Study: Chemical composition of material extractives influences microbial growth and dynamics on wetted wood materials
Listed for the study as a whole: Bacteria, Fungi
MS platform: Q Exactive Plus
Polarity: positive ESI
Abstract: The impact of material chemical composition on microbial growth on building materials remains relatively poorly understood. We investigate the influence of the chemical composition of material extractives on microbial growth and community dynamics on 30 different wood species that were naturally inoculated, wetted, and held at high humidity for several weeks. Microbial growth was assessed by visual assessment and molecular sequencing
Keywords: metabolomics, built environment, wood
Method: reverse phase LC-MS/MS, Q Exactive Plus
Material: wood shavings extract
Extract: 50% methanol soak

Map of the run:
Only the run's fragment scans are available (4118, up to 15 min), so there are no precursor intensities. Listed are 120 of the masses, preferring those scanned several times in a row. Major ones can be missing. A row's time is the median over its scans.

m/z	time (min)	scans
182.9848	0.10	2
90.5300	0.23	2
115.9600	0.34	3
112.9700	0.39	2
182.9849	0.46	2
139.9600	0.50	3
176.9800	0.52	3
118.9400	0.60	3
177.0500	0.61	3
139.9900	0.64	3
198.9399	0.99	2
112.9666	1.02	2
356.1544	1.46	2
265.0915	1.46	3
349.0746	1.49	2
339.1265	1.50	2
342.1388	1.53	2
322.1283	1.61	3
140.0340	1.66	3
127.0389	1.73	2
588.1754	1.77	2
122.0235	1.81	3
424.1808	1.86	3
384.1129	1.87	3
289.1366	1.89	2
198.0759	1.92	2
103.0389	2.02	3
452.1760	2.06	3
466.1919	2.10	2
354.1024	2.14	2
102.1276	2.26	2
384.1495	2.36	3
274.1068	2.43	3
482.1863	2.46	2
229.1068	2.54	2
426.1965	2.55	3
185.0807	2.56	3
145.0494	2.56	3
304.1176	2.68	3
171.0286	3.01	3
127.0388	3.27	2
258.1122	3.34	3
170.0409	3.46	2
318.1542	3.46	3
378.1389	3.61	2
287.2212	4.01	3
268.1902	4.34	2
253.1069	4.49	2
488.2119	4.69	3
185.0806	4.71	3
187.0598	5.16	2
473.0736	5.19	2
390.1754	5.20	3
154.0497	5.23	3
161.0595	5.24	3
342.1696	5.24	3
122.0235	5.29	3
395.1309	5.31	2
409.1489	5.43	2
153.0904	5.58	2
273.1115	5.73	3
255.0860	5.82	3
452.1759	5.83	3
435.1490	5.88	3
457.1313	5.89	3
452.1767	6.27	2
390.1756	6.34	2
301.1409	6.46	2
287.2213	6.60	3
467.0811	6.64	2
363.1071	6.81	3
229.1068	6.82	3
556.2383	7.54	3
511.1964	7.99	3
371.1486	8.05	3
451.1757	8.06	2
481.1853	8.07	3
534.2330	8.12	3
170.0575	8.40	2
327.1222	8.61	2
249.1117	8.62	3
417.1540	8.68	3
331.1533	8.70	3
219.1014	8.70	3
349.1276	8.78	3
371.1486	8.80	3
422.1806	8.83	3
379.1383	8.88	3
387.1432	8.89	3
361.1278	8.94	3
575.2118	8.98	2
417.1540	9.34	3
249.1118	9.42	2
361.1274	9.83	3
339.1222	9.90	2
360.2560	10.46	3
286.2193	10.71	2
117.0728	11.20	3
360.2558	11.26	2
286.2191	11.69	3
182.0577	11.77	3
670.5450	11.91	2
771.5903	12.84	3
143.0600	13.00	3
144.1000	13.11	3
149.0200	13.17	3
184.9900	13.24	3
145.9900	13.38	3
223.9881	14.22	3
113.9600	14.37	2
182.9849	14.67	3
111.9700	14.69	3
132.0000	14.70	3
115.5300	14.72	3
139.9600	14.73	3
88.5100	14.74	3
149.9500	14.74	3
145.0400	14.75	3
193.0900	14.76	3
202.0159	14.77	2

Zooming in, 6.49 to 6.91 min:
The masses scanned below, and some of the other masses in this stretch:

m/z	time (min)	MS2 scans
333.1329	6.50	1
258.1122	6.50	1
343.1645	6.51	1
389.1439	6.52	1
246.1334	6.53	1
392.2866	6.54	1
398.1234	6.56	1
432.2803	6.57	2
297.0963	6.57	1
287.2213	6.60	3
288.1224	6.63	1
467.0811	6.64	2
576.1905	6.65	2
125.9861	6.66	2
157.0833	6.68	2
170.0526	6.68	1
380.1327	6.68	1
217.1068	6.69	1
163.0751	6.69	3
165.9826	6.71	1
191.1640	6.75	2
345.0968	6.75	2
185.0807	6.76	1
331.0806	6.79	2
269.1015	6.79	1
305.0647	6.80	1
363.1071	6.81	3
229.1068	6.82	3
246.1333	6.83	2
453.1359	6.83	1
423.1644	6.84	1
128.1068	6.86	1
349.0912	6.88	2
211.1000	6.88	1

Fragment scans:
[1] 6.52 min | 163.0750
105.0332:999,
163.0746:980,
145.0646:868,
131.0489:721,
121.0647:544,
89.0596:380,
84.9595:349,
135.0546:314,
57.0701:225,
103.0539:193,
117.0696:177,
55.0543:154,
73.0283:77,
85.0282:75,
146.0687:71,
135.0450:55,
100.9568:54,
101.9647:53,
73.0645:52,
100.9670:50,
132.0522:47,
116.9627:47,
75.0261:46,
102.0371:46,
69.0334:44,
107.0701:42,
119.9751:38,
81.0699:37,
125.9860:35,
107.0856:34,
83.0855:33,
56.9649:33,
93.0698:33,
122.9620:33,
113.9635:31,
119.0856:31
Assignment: The ion is C10H11O2+. May be an in-source fragment. (p = 1.00).
Peak assignments: 55.0543 C4H7+ | 69.0334 C4H5O+ (loss of C6H6O) | 73.0283 C3H5O2+ (loss of C7H6) | 85.0282 C4H5O2+ (loss of C6H6) | 103.0539 C8H7+ (loss of C2H4O2) | 105.0332 C7H5O+ (loss of C3H6O) | 117.0696 C9H9+ (loss of CH2O2) | 121.0647 C8H9O+ (loss of C2H2O) | 131.0489 C9H7O+ (loss of CH4O) | 145.0646 C10H9O+ (loss of H2O) | 163.0746 precursor

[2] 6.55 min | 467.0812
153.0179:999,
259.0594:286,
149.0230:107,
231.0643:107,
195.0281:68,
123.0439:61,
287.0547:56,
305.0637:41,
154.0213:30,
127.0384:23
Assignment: C20H19O13+; most likely C20H18O13 as [M+H]+. No structure assigned. (p = 0.86).
Peak assignments: 123.0439 C7H7O2+ | 149.0230 C8H5O3+ | 153.0179 C7H5O4+ | 195.0281 C9H7O5+ | 231.0643 C13H11O4+ | 259.0594 C14H11O5+ | 287.0547 C15H11O6+

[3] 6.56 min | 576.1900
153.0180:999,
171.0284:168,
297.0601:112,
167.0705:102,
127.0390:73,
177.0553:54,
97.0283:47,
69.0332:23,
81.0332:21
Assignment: C24H34NO15+; most likely C24H30O15 as [M+NH4]+. No structure assigned. (p = 0.83).
Chance of each structure for C24H30O15 [M+NH4]+: 0.09 COc1cc(C(O)C(CO)OC2OC(COC(=O)c3cc(O)c(O)c(O)c3)C(O)C(O)C2O)cc(OC)c1O (in silico) | 0.03 COc1cc(C(O)C(O)CO)cc(OC)c1OC1OC(COC(=O)c2cc(O)c(O)c(O)c2)C(O)C(O)C1O (in silico) | 0.88 something else
Peak assignments: 97.0283 C5H5O2+ | 127.0390 C6H7O3+ | 153.0180 C7H5O4+ | 167.0705 C9H11O3+ | 171.0284 C7H7O5+ | 177.0553 C10H9O3+ | 297.0601 C13H13O8+

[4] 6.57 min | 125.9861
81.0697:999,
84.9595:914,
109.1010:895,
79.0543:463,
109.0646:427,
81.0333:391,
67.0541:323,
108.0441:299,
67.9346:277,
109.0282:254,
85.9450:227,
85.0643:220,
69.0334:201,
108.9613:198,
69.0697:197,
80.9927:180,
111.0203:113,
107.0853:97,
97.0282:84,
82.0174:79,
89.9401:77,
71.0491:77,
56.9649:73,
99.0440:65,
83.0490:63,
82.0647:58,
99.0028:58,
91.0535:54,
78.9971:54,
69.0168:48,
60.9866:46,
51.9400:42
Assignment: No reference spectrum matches. No formula scored well.

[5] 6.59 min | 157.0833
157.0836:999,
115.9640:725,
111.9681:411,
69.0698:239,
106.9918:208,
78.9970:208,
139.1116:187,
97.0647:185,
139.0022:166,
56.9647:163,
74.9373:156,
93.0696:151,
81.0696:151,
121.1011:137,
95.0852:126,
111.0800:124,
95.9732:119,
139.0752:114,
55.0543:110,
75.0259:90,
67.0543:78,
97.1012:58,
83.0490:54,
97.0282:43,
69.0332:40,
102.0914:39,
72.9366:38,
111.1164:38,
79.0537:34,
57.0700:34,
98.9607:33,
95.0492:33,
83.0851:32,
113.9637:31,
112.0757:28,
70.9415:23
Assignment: The ion is C6H14NaO3+. Another ion of the same compound would help confirm this. Much of the strong signal is not assigned to this ion.

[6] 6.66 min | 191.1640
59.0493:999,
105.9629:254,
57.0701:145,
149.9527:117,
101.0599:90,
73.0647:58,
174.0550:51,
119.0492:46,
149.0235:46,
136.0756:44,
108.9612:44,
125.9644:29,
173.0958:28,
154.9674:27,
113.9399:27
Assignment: C10H23O3+; most likely C10H22O3 as [M+H]+. No structure assigned. (p = 0.90). Likely class: Organooxygen compounds.
Chance of each structure for C10H22O3 [M+H]+: 0.20 1-(1-butoxypropan-2-yloxy)propan-2-ol, CCCCOCC(C)OCC(C)O | 0.04 2-(2-butoxypropoxy)propan-1-ol, CCCCOC(C)COC(C)CO | 0.76 something else
Peak assignments: 57.0701 C4H9+ | 59.0493 C3H7O+ | 73.0647 C4H9O+ | 101.0599 C5H9O2+

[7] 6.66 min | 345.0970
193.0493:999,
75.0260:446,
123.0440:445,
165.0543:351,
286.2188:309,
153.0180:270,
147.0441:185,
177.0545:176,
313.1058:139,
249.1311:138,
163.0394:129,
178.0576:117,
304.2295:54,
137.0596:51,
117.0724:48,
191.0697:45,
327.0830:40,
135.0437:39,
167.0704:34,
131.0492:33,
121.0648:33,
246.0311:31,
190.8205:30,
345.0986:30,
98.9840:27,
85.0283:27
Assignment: C18H17O7+; most likely C18H16O7 as [M+H]+. No structure assigned. (p = 0.84).
Peak assignments: 123.0440 C7H7O2+ | 137.0596 C8H9O2+ | 147.0441 C9H7O2+ | 153.0180 C7H5O4+ | 163.0394 C9H7O3+ | 165.0543 C9H9O3+ | 177.0545 C10H9O3+ | 191.0697 C11H11O3+ | 193.0493 C10H9O4+ | 345.0986 precursor

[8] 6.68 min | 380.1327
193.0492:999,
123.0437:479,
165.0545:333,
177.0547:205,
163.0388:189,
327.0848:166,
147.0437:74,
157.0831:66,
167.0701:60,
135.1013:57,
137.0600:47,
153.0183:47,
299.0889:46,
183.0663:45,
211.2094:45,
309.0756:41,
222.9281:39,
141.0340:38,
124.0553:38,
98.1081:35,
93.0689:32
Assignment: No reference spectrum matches. Formula candidates: C18H22NO8+ 0.37. Neutral losses: C8H13NO5 to 177.0547. By mass alone: 135.1013 C6H15O3+, 123.0437 C7H7O2+.

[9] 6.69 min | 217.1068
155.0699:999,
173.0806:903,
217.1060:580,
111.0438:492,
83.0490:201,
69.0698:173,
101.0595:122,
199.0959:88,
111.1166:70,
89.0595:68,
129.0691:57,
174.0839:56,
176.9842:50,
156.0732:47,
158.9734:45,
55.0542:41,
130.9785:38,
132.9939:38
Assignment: The ion is C10H17O5+. (p = 0.99).
Peak assignments: 55.0542 C4H7+ | 69.0698 C5H9+ | 83.0490 C5H7O+ | 89.0595 C4H9O2+ | 101.0595 C5H9O2+ | 111.0438 C6H7O2+ | 111.1166 C8H15+ | 155.0699 C8H11O3+ (loss of C2H6O2) | 173.0806 C8H13O4+ (loss of C2H4O) | 199.0959 C10H15O4+ (loss of H2O) | 217.1060 precursor

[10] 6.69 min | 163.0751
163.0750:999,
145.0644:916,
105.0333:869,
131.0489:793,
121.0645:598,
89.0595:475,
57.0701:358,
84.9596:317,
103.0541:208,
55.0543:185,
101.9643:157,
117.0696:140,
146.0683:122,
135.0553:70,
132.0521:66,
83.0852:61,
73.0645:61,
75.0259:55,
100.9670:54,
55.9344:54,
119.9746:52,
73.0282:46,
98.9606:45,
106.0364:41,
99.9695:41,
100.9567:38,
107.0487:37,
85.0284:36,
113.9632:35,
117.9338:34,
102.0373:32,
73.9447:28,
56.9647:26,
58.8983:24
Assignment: The ion is C10H11O2+. May be an in-source fragment. (p = 1.00).
Peak assignments: 55.0543 C4H7+ | 73.0282 C3H5O2+ (loss of C7H6) | 103.0541 C8H7+ (loss of C2H4O2) | 105.0333 C7H5O+ (loss of C3H6O) | 107.0487 C7H7O+ (loss of C3H4O) | 117.0696 C9H9+ (loss of CH2O2) | 121.0645 C8H9O+ (loss of C2H2O) | 131.0489 C9H7O+ (loss of CH4O) | 145.0644 C10H9O+ (loss of H2O) | 163.0750 precursor

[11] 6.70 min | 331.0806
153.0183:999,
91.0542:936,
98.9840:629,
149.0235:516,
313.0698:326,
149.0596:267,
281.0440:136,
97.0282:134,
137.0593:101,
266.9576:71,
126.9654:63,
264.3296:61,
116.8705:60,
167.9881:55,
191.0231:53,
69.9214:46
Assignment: The ion is C17H15O7+. (p = 1.00).
Peak assignments: 91.0542 C7H7+ | 97.0282 C5H5O2+ | 137.0593 C8H9O2+ | 149.0235 C8H5O3+ | 149.0596 C9H9O2+ | 153.0183 C7H5O4+ | 281.0440 C16H9O5+ | 313.0698 C17H13O6+ (loss of H2O)

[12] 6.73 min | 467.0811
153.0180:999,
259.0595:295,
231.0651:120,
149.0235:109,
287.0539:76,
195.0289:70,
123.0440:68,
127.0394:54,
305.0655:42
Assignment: Ion formula probably C20H19O13+. (p = 0.87).
Peak assignments: 123.0440 C7H7O2+ | 127.0394 C6H7O3+ | 149.0235 C8H5O3+ | 153.0180 C7H5O4+ | 195.0289 C9H7O5+ | 231.0651 C13H11O4+ | 259.0595 C14H11O5+ | 287.0539 C15H11O6+ | 305.0655 C15H13O7+

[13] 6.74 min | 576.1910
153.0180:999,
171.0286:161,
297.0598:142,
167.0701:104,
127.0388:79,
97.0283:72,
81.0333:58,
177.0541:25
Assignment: C24H34NO15+; most likely C24H30O15 as [M+NH4]+. No structure assigned. (p = 0.83).
Chance of each structure for C24H30O15 [M+NH4]+: 0.09 COc1cc(C(O)C(CO)OC2OC(COC(=O)c3cc(O)c(O)c(O)c3)C(O)C(O)C2O)cc(OC)c1O (in silico) | 0.03 COc1cc(C(O)C(O)CO)cc(OC)c1OC1OC(COC(=O)c2cc(O)c(O)c(O)c2)C(O)C(O)C1O (in silico) | 0.88 something else
Peak assignments: 81.0333 C5H5O+ | 97.0283 C5H5O2+ | 127.0388 C6H7O3+ | 153.0180 C7H5O4+ | 167.0701 C9H11O3+ | 171.0286 C7H7O5+ | 297.0598 C13H13O8+

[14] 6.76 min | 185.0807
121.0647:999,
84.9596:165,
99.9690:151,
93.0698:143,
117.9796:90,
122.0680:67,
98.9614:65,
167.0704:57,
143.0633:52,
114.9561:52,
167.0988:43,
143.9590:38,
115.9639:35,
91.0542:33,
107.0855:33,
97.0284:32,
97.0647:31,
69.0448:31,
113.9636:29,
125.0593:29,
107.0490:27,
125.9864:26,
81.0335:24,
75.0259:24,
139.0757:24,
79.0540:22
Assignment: C9H13O4+; most likely C9H12O4 as [M+H]+. No structure assigned. (p = 0.86).
Peak assignments: 93.0698 C7H9+ (loss of C2H4O4) | 121.0647 C8H9O+ (loss of CH2O2 + H2O) | 167.0704 C9H11O3+ (loss of H2O)

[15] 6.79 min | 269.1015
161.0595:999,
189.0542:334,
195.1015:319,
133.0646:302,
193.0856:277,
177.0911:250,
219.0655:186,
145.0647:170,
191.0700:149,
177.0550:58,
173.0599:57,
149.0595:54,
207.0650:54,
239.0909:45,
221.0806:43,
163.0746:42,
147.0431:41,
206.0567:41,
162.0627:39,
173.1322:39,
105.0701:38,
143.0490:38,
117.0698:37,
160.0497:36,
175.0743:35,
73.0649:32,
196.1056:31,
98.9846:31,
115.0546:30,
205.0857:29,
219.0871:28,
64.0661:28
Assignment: C13H17O6+; most likely C13H16O6 as [M+H]+. No structure assigned. (p = 0.91).
Peak assignments: 133.0646 C9H9O+ | 145.0647 C10H9O+ | 147.0431 C9H7O2+ | 149.0595 C9H9O2+ | 161.0595 C10H9O2+ | 163.0746 C10H11O2+ | 173.0599 C11H9O2+ | 177.0550 C10H9O3+ (loss of C3H8O3) | 177.0911 C11H13O2+ (loss of C2H4O4) | 189.0542 C11H9O3+ | 191.0700 C11H11O3+ (loss of C2H6O3) | 193.0856 C11H13O3+ (loss of C2H4O3) | 195.1015 C11H15O3+ (loss of C2H2O3) | 207.0650 C11H11O4+ (loss of C2H6O2) | 219.0655 C12H11O4+ | 221.0806 C12H13O4+ (loss of CH4O2) | 239.0909 C12H15O5+ (loss of CH2O)

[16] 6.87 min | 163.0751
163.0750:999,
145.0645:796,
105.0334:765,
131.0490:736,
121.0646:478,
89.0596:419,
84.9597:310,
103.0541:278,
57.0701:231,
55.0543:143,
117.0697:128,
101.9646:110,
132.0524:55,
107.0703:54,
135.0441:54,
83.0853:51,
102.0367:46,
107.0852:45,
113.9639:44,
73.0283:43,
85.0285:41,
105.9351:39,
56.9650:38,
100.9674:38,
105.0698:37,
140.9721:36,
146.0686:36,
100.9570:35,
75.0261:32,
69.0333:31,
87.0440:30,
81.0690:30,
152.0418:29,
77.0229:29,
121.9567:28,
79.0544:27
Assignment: The ion is C10H11O2+. (p = 1.00).
Peak assignments: 55.0543 C4H7+ | 73.0283 C3H5O2+ (loss of C7H6) | 85.0285 C4H5O2+ (loss of C6H6) | 103.0541 C8H7+ (loss of C2H4O2) | 105.0334 C7H5O+ (loss of C3H6O) | 105.0698 C8H9+ (loss of C2H2O2) | 107.0852 C8H11+ (loss of C2O2) | 117.0697 C9H9+ (loss of CH2O2) | 121.0646 C8H9O+ (loss of C2H2O) | 131.0490 C9H7O+ (loss of CH4O) | 135.0441 C8H7O2+ (loss of C2H4) | 145.0645 C10H9O+ (loss of H2O) | 163.0750 precursor

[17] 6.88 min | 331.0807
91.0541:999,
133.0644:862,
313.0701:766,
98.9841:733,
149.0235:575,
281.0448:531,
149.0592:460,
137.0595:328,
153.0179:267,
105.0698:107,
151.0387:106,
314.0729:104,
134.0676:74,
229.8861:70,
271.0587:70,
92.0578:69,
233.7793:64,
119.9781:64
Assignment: The ion is C17H15O7+. (p = 1.00).
Peak assignments: 91.0541 C7H7+ | 105.0698 C8H9+ | 133.0644 C9H9O+ | 137.0595 C8H9O2+ | 149.0235 C8H5O3+ | 149.0592 C9H9O2+ | 151.0387 C8H7O3+ | 153.0179 C7H5O4+ | 271.0587 C15H11O5+ (loss of C2H4O2) | 281.0448 C16H9O5+ | 313.0701 C17H13O6+ (loss of H2O)

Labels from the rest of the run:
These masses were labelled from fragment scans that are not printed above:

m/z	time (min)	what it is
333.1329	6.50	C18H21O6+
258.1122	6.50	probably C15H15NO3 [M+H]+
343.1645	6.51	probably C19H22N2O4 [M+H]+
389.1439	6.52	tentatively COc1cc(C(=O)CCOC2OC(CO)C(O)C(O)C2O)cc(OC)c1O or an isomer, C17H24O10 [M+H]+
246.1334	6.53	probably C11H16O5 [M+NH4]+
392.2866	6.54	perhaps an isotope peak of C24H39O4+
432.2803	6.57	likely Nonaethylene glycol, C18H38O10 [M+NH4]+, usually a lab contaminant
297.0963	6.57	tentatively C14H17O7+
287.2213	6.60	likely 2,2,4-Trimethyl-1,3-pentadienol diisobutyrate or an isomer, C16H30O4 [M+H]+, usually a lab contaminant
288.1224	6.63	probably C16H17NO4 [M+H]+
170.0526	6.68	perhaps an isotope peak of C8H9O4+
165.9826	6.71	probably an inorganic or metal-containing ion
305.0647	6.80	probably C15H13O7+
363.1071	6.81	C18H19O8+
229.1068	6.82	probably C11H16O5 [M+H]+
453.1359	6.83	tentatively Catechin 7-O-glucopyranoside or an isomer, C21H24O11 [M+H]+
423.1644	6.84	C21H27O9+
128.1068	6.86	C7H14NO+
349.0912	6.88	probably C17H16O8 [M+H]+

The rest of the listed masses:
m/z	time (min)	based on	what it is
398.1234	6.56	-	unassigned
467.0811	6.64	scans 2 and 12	probably C20H18O13 [M+H]+
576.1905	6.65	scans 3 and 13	probably C24H30O15 [M+NH4]+
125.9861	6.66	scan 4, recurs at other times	unassigned (perhaps background, or a peak's tail)
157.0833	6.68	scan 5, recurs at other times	probably C6H14NaO3+ (the spectrum may be mixed) (perhaps background, or a peak's tail)
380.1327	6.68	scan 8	unassigned
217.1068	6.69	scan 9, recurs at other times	C10H17O5+ (perhaps background, or a peak's tail)
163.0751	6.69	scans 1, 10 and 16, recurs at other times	C10H11O2+ (perhaps background, or a peak's tail)
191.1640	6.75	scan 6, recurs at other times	probably C10H22O3 [M+H]+ (perhaps background, or a peak's tail)
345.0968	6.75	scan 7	probably C18H16O7 [M+H]+
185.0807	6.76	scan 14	probably C9H12O4 [M+H]+
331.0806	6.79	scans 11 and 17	C17H15O7+
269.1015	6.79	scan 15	probably C13H16O6 [M+H]+
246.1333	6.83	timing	probably [M+NH4]+ of the molecule that gives 229.1068 (C11H16O5)
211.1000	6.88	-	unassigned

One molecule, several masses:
- At 6.82 min, 2 masses probably come from one molecule, C11H16O5: 229.1068 [M+H]+ and 246.1333 [M+NH4]+.